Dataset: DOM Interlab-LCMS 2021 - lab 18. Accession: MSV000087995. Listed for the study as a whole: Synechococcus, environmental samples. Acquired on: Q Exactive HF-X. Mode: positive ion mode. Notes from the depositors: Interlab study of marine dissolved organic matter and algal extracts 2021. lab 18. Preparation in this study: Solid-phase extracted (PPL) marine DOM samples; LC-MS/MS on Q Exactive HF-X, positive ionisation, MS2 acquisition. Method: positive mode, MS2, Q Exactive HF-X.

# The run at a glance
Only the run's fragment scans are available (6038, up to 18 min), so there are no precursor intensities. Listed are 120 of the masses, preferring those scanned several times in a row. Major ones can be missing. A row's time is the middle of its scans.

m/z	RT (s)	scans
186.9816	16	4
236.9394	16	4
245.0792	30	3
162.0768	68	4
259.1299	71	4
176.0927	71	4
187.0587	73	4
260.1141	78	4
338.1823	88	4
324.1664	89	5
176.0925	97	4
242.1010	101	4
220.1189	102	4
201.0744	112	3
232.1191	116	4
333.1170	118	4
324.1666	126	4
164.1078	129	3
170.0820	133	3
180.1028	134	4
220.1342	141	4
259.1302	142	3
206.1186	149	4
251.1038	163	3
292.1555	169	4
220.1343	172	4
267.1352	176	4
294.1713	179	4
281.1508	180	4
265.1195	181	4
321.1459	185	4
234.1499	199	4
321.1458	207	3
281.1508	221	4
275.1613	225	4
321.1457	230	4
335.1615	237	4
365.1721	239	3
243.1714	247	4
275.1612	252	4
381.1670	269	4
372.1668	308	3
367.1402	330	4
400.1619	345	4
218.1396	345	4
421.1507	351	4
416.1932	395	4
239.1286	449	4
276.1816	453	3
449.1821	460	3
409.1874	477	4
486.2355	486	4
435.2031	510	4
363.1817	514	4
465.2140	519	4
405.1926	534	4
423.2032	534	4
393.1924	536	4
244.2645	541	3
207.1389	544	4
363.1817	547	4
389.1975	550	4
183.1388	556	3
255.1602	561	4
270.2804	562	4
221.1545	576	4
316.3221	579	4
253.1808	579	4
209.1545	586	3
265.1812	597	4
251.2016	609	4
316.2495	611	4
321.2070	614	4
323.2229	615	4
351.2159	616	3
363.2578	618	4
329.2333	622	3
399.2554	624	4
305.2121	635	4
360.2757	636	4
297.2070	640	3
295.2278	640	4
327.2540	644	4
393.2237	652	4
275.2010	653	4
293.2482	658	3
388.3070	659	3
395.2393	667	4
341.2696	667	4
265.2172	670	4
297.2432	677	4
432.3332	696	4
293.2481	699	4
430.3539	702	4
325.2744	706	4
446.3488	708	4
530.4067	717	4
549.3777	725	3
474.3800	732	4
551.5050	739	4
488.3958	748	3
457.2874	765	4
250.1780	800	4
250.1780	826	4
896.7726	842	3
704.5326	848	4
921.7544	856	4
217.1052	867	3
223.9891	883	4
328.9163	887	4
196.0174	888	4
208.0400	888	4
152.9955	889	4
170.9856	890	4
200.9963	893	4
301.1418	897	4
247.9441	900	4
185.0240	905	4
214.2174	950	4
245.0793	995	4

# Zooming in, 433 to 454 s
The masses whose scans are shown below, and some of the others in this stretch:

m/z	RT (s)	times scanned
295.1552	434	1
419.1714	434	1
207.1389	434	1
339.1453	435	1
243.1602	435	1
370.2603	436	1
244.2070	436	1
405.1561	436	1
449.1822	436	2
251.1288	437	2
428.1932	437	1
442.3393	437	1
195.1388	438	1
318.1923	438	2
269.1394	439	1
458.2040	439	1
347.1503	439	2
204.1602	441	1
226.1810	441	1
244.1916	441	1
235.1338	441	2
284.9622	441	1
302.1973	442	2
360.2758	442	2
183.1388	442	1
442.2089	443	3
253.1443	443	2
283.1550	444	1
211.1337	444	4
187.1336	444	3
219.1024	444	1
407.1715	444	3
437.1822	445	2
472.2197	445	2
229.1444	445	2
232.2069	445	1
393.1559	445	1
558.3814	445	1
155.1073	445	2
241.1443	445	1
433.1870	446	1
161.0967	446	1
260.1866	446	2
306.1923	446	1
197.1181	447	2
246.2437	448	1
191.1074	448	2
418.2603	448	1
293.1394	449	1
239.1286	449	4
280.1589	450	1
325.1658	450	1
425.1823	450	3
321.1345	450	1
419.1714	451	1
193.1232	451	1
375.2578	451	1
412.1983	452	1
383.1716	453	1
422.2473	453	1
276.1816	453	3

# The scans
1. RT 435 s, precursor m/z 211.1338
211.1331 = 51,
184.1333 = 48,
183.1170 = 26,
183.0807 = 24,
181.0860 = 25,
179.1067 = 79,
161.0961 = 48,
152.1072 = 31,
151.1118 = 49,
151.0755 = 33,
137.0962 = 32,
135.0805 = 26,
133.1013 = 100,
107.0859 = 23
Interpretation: C12H19O3+; most likely C12H18O3 as [M+H]+. No structure assigned.
Peak assignments: 107.0859 C8H11+; 133.1013 C10H13+ (loss of C2H6O3); 135.0805 C9H11O+ (loss of C3H8O2); 137.0962 C9H13O+ (loss of C3H6O2); 151.0755 C9H11O2+ (loss of C3H8O); 151.1118 C10H15O+ (loss of C2H4O2); 161.0961 C11H13O+; 179.1067 C11H15O2+ (loss of CH4O); 181.0860 C10H13O3+ (loss of C2H6); 211.1331 C12H19O3+ precursor

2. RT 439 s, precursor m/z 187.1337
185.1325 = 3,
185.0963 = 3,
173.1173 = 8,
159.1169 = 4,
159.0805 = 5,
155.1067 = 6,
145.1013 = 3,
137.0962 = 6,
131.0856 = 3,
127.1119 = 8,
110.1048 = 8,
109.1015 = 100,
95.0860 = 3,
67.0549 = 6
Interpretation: C10H19O3+; most likely C10H18O3 as [M+H]+. No structure assigned.
Peak assignments: 67.0549 C5H7+; 109.1015 C8H13+ (loss of C2H6O3); 127.1119 C8H15O+ (loss of C2H4O2); 137.0962 C9H13O+; 155.1067 C9H15O2+ (loss of CH4O); 173.1173 C9H17O3+ (loss of CH2)

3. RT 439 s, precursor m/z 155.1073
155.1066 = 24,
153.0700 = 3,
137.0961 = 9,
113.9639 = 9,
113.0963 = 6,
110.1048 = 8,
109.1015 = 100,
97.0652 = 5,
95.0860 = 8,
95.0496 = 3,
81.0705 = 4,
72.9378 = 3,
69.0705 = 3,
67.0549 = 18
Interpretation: Composition C9H15O2+; not identified further.
Peak assignments: 67.0549 C5H7+ (loss of C4H8O2); 95.0860 C7H11+ (loss of C2H4O2); 97.0652 C6H9O+ (loss of C3H6O); 109.1015 C8H13+ (loss of CH2O2); 113.0963 C7H13O+ (loss of C2H2O); 137.0961 C9H13O+ (loss of H2O); 155.1066 C9H15O2+ precursor

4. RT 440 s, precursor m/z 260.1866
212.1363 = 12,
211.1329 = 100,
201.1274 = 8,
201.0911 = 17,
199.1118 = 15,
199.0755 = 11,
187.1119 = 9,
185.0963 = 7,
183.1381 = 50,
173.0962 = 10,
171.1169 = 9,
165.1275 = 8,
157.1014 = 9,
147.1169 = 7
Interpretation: C13H26NO4+; most likely C13H22O4 as [M+NH4]+. No structure assigned.
Peak assignments: 147.1169 C11H15+; 157.1014 C12H13+; 165.1275 C11H17O+; 171.1169 C13H15+; 183.1381 C11H19O2+ (loss of C2H7NO2); 211.1329 C12H19O3+

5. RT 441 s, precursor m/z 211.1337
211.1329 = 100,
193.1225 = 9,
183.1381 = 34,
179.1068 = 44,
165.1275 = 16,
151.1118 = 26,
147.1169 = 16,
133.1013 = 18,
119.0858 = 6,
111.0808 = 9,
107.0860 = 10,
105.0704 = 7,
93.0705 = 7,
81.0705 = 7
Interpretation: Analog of Methyl jasmonate (CCC=CCC1C(=O)CCC1CC(=O)OC); mass difference -14.0157, -CH2. Ion C12H19O3+, neutral C12H18O3. The link is tentative.
Peak assignments: 81.0705 C6H9+; 93.0705 C7H9+; 105.0704 C8H9+; 107.0860 C8H11+; 111.0808 C7H11O+; 119.0858 C9H11+ (loss of C3H8O3); 133.1013 C10H13+ (loss of C2H6O3); 147.1169 C11H15+ (loss of CH2O2 + H2O); 151.1118 C10H15O+ (loss of C2H4O2); 165.1275 C11H17O+ (loss of CH2O2); 179.1068 C11H15O2+ (loss of CH4O); 193.1225 C12H17O2+ (loss of H2O); 211.1329 C12H19O3+ precursor

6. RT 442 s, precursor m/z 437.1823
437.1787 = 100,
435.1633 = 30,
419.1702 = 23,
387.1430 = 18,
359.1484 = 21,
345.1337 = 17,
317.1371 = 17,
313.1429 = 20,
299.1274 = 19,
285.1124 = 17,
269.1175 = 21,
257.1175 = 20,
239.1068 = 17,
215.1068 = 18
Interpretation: Ion formula probably C22H29O9+.
Peak assignments: 215.1068 C14H15O2+; 239.1068 C16H15O2+; 257.1175 C16H17O3+; 269.1175 C17H17O3+; 285.1124 C17H17O4+; 299.1274 C18H19O4+; 313.1429 C19H21O4+; 317.1371 C18H21O5+; 345.1337 C19H21O6+ (loss of C3H8O3); 359.1484 C20H23O6+ (loss of C2H6O3); 387.1430 C21H23O7+; 419.1702 C22H27O8+ (loss of H2O); 437.1787 C22H29O9+ precursor

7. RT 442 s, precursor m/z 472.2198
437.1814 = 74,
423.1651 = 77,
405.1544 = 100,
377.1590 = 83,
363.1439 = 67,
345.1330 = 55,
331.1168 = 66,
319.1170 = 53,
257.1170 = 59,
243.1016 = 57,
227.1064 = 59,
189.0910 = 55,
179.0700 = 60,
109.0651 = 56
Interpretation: Ion formula probably C22H34NO10+.
Peak assignments: 109.0651 C7H9O+; 179.0700 C10H11O3+; 189.0910 C12H13O2+; 227.1064 C15H15O2+; 243.1016 C15H15O3+; 257.1170 C16H17O3+; 345.1330 C19H21O6+; 363.1439 C19H23O7+; 377.1590 C20H25O7+; 405.1544 C21H25O8+; 423.1651 C21H27O9+; 437.1814 C22H29O9+ (loss of H2O + NH3)

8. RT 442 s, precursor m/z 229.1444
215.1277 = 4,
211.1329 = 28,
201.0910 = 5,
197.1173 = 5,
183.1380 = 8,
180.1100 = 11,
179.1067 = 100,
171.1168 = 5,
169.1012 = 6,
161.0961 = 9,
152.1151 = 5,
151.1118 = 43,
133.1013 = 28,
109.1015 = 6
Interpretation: Composition C12H21O4+; not identified further.
Peak assignments: 109.1015 C8H13+; 133.1013 C10H13+; 151.1118 C10H15O+ (loss of C2H6O3); 161.0961 C11H13O+; 179.1067 C11H15O2+; 183.1380 C11H19O2+ (loss of CH2O2); 197.1173 C11H17O3+ (loss of CH4O); 211.1329 C12H19O3+ (loss of H2O); 215.1277 C11H19O4+ (loss of CH2)

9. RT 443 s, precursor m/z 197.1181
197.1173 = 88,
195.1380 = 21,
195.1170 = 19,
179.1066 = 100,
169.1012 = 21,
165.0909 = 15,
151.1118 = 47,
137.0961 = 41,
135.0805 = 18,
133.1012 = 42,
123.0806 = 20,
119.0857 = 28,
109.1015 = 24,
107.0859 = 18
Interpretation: Composition C11H17O3+; not identified further.
Peak assignments: 107.0859 C8H11+ (loss of C3H6O3); 109.1015 C8H13+ (loss of C3H4O3); 119.0857 C9H11+ (loss of C2H6O3); 123.0806 C8H11O+ (loss of C3H6O2); 133.1012 C10H13+ (loss of CH2O2 + H2O); 135.0805 C9H11O+ (loss of C2H6O2); 137.0961 C9H13O+ (loss of C2H4O2); 151.1118 C10H15O+ (loss of CH2O2); 165.0909 C10H13O2+ (loss of CH4O); 179.1066 C11H15O2+ (loss of H2O); 197.1173 C11H17O3+ precursor

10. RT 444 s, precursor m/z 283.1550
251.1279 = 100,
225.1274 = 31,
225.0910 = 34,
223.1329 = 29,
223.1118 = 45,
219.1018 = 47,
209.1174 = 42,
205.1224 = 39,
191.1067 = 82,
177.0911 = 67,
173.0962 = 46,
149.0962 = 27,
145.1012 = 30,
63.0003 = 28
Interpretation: C15H23O5+; most likely C15H22O5 as [M+H]+. No structure assigned.
Peak assignments: 145.1012 C11H13+; 149.0962 C10H13O+; 173.0962 C12H13O+; 177.0911 C11H13O2+; 191.1067 C12H15O2+ (loss of C3H8O3); 205.1224 C13H17O2+ (loss of C2H6O3); 209.1174 C12H17O3+ (loss of C3H6O2); 219.1018 C13H15O3+; 223.1329 C13H19O3+ (loss of C2H4O2); 251.1279 C14H19O4+ (loss of CH4O)

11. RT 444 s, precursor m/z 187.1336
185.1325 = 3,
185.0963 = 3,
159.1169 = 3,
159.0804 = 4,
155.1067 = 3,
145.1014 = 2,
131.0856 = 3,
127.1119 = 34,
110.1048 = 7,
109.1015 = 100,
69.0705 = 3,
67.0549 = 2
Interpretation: C10H19O3+; most likely C10H18O3 as [M+H]+. No structure assigned.
Peak assignments: 109.1015 C8H13+ (loss of C2H6O3); 127.1119 C8H15O+ (loss of C2H4O2)

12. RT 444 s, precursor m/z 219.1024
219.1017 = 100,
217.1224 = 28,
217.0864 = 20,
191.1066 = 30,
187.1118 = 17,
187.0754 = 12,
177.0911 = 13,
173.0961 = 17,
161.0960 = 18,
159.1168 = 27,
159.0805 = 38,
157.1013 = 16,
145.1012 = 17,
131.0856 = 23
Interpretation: Composition C13H15O3+; not identified further.
Peak assignments: 131.0856 C10H11+ (loss of C3H4O3); 145.1012 C11H13+ (loss of C2H2O3); 157.1013 C12H13+ (loss of CH2O3); 159.0805 C11H11O+ (loss of C2H4O2); 161.0960 C11H13O+ (loss of C2H2O2); 173.0961 C12H13O+ (loss of CH2O2); 177.0911 C11H13O2+ (loss of C2H2O); 187.0754 C12H11O2+ (loss of CH4O); 191.1066 C12H15O2+ (loss of CO); 219.1017 C13H15O3+ precursor

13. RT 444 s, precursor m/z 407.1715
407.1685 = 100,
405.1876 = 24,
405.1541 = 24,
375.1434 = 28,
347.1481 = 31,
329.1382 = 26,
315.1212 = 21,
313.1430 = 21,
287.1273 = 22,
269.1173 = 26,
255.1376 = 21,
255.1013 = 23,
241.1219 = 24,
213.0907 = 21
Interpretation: C21H27O8+; most likely C21H26O8 as [M+H]+. No structure assigned.
Peak assignments: 213.0907 C14H13O2+; 241.1219 C16H17O2+; 255.1013 C16H15O3+; 255.1376 C17H19O2+; 269.1173 C17H17O3+; 287.1273 C17H19O4+; 313.1430 C19H21O4+ (loss of C2H6O4); 329.1382 C19H21O5+ (loss of C2H6O3); 347.1481 C19H23O6+ (loss of C2H4O2); 375.1434 C20H23O7+ (loss of CH4O); 407.1685 C21H27O8+ precursor

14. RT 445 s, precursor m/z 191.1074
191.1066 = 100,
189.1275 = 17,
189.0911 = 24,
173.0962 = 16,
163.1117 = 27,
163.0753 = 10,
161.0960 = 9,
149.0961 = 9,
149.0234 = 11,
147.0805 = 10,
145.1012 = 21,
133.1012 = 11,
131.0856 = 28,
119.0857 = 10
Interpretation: Composition C12H15O2+; not identified further.
Peak assignments: 119.0857 C9H11+ (loss of C3H4O2); 131.0856 C10H11+ (loss of C2H4O2); 133.1012 C10H13+ (loss of C2H2O2); 145.1012 C11H13+ (loss of CH2O2); 147.0805 C10H11O+ (loss of C2H4O); 149.0961 C10H13O+ (loss of C2H2O); 161.0960 C11H13O+ (loss of CH2O); 163.0753 C10H11O2+ (loss of C2H4); 163.1117 C11H15O+ (loss of CO); 173.0962 C12H13O+ (loss of H2O); 191.1066 C12H15O2+ precursor

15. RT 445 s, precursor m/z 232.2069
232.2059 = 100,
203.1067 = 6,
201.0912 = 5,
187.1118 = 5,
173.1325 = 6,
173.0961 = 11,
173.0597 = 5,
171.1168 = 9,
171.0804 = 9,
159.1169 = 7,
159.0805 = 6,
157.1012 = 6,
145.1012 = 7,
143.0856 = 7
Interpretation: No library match. Formula: undetermined. Mass differences fit C3H9N to 173.1325. By mass alone: 173.1325 C13H17+, 159.1169 C12H15+, 145.1012 C11H13+.

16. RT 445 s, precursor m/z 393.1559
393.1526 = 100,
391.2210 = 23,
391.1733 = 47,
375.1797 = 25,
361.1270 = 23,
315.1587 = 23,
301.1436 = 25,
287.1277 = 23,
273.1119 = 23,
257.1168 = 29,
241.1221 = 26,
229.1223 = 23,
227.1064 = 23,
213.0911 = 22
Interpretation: Ion formula probably C20H25O8+.
Peak assignments: 213.0911 C14H13O2+; 227.1064 C15H15O2+; 229.1223 C15H17O2+; 241.1221 C16H17O2+; 257.1168 C16H17O3+; 273.1119 C16H17O4+; 287.1277 C17H19O4+; 301.1436 C18H21O4+ (loss of C2H4O4); 315.1587 C19H23O4+ (loss of CH2O4); 361.1270 C19H21O7+ (loss of CH4O); 393.1526 C20H25O8+ precursor

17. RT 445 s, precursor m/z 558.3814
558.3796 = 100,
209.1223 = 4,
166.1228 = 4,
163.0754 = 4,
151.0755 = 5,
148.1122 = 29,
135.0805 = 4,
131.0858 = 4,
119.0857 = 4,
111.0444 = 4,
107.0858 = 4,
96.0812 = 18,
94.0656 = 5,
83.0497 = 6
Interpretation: Ion formula probably C33H52NO6+.
Peak assignments: 83.0497 C5H7O+; 94.0656 C6H8N+; 96.0812 C6H10N+; 107.0858 C8H11+; 111.0444 C6H7O2+; 119.0857 C9H11+; 131.0858 C10H11+; 135.0805 C9H11O+; 148.1122 C10H14N+; 151.0755 C9H11O2+; 163.0754 C10H11O2+; 166.1228 C10H16NO+; 558.3796 C33H52NO6+ precursor

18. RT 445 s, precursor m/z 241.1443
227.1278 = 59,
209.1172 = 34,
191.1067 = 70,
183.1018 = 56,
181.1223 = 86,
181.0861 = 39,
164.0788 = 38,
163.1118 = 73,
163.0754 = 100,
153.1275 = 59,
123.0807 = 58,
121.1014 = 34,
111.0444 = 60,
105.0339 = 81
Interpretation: C13H21O4+; most likely C13H20O4 as [M+H]+. No structure assigned.
Peak assignments: 105.0339 C7H5O+; 111.0444 C6H7O2+; 121.1014 C9H13+; 123.0807 C8H11O+; 153.1275 C10H17O+ (loss of C3H4O3); 163.0754 C10H11O2+; 163.1118 C11H15O+ (loss of C2H6O3); 181.0861 C10H13O3+ (loss of C3H8O); 181.1223 C11H17O2+ (loss of C2H4O2); 183.1018 C10H15O3+ (loss of C3H6O); 191.1067 C12H15O2+; 209.1172 C12H17O3+ (loss of CH4O); 227.1278 C12H19O4+ (loss of CH2)

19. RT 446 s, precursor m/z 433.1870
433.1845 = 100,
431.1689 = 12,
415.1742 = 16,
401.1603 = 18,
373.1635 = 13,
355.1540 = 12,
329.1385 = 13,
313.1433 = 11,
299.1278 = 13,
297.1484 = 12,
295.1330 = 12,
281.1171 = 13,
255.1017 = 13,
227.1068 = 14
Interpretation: Composition C23H29O8+; not identified further.
Peak assignments: 227.1068 C15H15O2+; 255.1017 C16H15O3+; 281.1171 C18H17O3+; 295.1330 C19H19O3+; 297.1484 C19H21O3+; 299.1278 C18H19O4+; 313.1433 C19H21O4+; 329.1385 C19H21O5+; 355.1540 C21H23O5+ (loss of C2H6O3); 373.1635 C21H25O6+ (loss of C2H4O2); 401.1603 C22H25O7+ (loss of CH4O); 415.1742 C23H27O7+ (loss of H2O); 433.1845 C23H29O8+ precursor

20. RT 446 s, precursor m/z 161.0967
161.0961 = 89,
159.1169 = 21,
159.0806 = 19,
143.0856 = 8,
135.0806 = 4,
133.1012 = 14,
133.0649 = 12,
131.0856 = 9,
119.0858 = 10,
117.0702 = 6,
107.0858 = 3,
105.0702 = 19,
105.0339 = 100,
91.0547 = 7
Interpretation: Composition C11H13O+; not identified further. Possibly formed in the source.
Peak assignments: 91.0547 C7H7+ (loss of C4H6O); 105.0339 C7H5O+ (loss of C4H8); 105.0702 C8H9+ (loss of C3H4O); 117.0702 C9H9+ (loss of C2H4O); 119.0858 C9H11+ (loss of C2H2O); 131.0856 C10H11+ (loss of CH2O); 133.0649 C9H9O+ (loss of C2H4); 133.1012 C10H13+ (loss of CO); 135.0806 C9H11O+ (loss of C2H2); 143.0856 C11H11+ (loss of H2O); 161.0961 C11H13O+ precursor

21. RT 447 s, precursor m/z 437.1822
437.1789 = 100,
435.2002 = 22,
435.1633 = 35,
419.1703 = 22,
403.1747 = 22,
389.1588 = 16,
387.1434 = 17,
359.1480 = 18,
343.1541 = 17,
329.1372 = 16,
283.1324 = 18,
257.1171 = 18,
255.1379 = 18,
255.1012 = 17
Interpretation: Ion formula probably C22H29O9+.
Peak assignments: 255.1012 C16H15O3+; 255.1379 C17H19O2+; 257.1171 C16H17O3+; 283.1324 C18H19O3+; 329.1372 C19H21O5+; 343.1541 C20H23O5+ (loss of C2H6O4); 359.1480 C20H23O6+ (loss of C2H6O3); 387.1434 C21H23O7+; 389.1588 C21H25O7+ (loss of CH4O2); 419.1703 C22H27O8+ (loss of H2O); 437.1789 C22H29O9+ precursor

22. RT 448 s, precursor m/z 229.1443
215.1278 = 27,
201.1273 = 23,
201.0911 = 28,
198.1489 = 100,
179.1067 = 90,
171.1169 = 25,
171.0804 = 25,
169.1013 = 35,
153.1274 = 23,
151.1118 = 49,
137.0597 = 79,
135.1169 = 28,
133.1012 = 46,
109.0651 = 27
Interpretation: C12H21O4+; most likely C12H20O4 as [M+H]+. No structure assigned.

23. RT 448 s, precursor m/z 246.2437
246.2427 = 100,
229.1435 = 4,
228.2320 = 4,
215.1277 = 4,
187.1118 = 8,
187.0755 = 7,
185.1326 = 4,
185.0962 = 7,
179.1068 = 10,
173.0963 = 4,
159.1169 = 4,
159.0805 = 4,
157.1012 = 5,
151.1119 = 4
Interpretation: Ion formula probably C14H32NO2+.

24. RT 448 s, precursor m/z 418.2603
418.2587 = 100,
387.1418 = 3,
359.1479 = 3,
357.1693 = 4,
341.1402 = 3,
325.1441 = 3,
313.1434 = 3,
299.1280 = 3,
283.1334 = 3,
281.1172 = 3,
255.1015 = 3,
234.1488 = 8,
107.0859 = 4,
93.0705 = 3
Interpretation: Ion formula probably C24H36NO5+.

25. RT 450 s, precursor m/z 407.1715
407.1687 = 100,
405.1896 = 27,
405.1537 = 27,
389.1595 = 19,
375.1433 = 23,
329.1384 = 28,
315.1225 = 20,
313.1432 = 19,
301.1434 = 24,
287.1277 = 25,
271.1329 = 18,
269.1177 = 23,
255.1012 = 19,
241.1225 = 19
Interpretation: C21H27O8+; most likely C21H26O8 as [M+H]+. No structure assigned.
Peak assignments: 241.1225 C16H17O2+; 255.1012 C16H15O3+; 269.1177 C17H17O3+; 271.1329 C17H19O3+; 287.1277 C17H19O4+; 301.1434 C18H21O4+; 313.1432 C19H21O4+ (loss of C2H6O4); 315.1225 C18H19O5+ (loss of C3H8O3); 329.1384 C19H21O5+ (loss of C2H6O3); 375.1433 C20H23O7+ (loss of CH4O); 389.1595 C21H25O7+ (loss of H2O); 407.1687 C21H27O8+ precursor

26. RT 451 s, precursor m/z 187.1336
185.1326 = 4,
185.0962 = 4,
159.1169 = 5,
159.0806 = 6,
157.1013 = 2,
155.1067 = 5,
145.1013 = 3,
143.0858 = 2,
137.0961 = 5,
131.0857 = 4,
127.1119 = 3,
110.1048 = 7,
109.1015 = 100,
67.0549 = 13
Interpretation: C10H19O3+; most likely C10H18O3 as [M+H]+. No structure assigned.
Peak assignments: 67.0549 C5H7+; 109.1015 C8H13+ (loss of C2H6O3); 137.0961 C9H13O+; 155.1067 C9H15O2+ (loss of CH4O)

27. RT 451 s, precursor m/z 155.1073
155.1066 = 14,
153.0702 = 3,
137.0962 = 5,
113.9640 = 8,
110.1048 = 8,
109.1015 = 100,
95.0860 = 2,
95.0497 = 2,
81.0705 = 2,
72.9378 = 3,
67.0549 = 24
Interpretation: C9H15O2+; most likely C9H14O2 as [M+H]+. No structure assigned.
Peak assignments: 67.0549 C5H7+ (loss of C4H8O2); 109.1015 C8H13+ (loss of CH2O2); 137.0962 C9H13O+ (loss of H2O); 155.1066 C9H15O2+ precursor

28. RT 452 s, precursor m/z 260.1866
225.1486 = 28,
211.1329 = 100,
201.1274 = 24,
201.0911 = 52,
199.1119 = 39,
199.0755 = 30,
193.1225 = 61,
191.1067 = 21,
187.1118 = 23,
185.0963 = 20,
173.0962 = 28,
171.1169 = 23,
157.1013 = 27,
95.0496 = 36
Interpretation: C13H26NO4+; most likely C13H22O4 as [M+NH4]+. No structure assigned.

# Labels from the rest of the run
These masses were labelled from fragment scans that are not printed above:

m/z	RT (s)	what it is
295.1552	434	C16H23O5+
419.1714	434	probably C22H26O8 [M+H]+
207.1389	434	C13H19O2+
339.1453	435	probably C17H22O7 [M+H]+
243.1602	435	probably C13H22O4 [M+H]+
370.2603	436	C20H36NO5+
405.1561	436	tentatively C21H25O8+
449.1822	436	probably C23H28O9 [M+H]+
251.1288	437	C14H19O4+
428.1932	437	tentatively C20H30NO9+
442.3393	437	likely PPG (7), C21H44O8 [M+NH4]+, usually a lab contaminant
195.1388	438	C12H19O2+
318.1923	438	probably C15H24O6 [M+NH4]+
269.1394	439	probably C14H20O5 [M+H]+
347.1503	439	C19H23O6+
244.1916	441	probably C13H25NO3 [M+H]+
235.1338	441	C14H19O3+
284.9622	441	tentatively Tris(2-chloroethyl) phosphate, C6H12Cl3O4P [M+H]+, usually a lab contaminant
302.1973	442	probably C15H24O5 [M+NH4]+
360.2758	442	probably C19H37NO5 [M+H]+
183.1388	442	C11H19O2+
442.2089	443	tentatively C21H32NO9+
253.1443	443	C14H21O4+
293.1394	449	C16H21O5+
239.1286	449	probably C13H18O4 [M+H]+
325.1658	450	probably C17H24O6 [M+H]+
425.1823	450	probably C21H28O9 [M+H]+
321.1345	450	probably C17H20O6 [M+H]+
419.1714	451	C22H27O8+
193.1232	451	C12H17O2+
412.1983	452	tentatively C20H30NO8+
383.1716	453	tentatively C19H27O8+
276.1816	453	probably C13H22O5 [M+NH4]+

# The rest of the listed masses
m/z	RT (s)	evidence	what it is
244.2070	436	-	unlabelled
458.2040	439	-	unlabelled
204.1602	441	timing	probably [M+NH4]+ of the molecule that gives 187.1336 (C10H18O3)
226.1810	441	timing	probably [M+H-H2O]+ of the molecule that gives 244.1916 (C13H25NO3)
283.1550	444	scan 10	probably C15H22O5 [M+H]+
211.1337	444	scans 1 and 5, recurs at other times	probably C12H18O3 [M+H]+ (perhaps background, or a peak's tail)
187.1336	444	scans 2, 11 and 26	probably C10H18O3 [M+H]+
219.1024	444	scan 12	C13H15O3+
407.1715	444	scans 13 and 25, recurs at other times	probably C21H26O8 [M+H]+ (perhaps background, or a peak's tail)
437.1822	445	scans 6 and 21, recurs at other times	tentatively C22H29O9+ (perhaps background, or a peak's tail)
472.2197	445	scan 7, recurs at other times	tentatively C22H34NO10+ (perhaps background, or a peak's tail)
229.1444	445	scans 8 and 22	probably C12H20O4 [M+H]+
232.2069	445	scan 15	unlabelled
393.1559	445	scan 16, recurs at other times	tentatively C20H25O8+ (perhaps background, or a peak's tail)
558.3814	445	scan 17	tentatively C33H52NO6+
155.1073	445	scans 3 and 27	probably C9H14O2 [M+H]+
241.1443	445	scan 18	probably C13H20O4 [M+H]+
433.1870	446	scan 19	C23H29O8+
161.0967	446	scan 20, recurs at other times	C11H13O+ (perhaps background, or a peak's tail)
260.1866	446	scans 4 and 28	probably C13H22O4 [M+NH4]+
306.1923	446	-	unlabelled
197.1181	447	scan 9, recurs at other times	C11H17O3+ (perhaps background, or a peak's tail)
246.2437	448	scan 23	tentatively C14H32NO2+
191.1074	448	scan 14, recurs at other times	C12H15O2+ (perhaps background, or a peak's tail)
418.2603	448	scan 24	tentatively C24H36NO5+
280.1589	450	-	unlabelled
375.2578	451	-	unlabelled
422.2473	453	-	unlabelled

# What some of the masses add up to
- At 441 s, 2 masses probably come from one molecule, C13H25NO3: 244.1916 [M+H]+ and 226.1810 [M+H-H2O]+.
- At 444 s, 2 masses probably come from one molecule, C10H18O3: 187.1336 [M+H]+ and 204.1602 [M+NH4]+.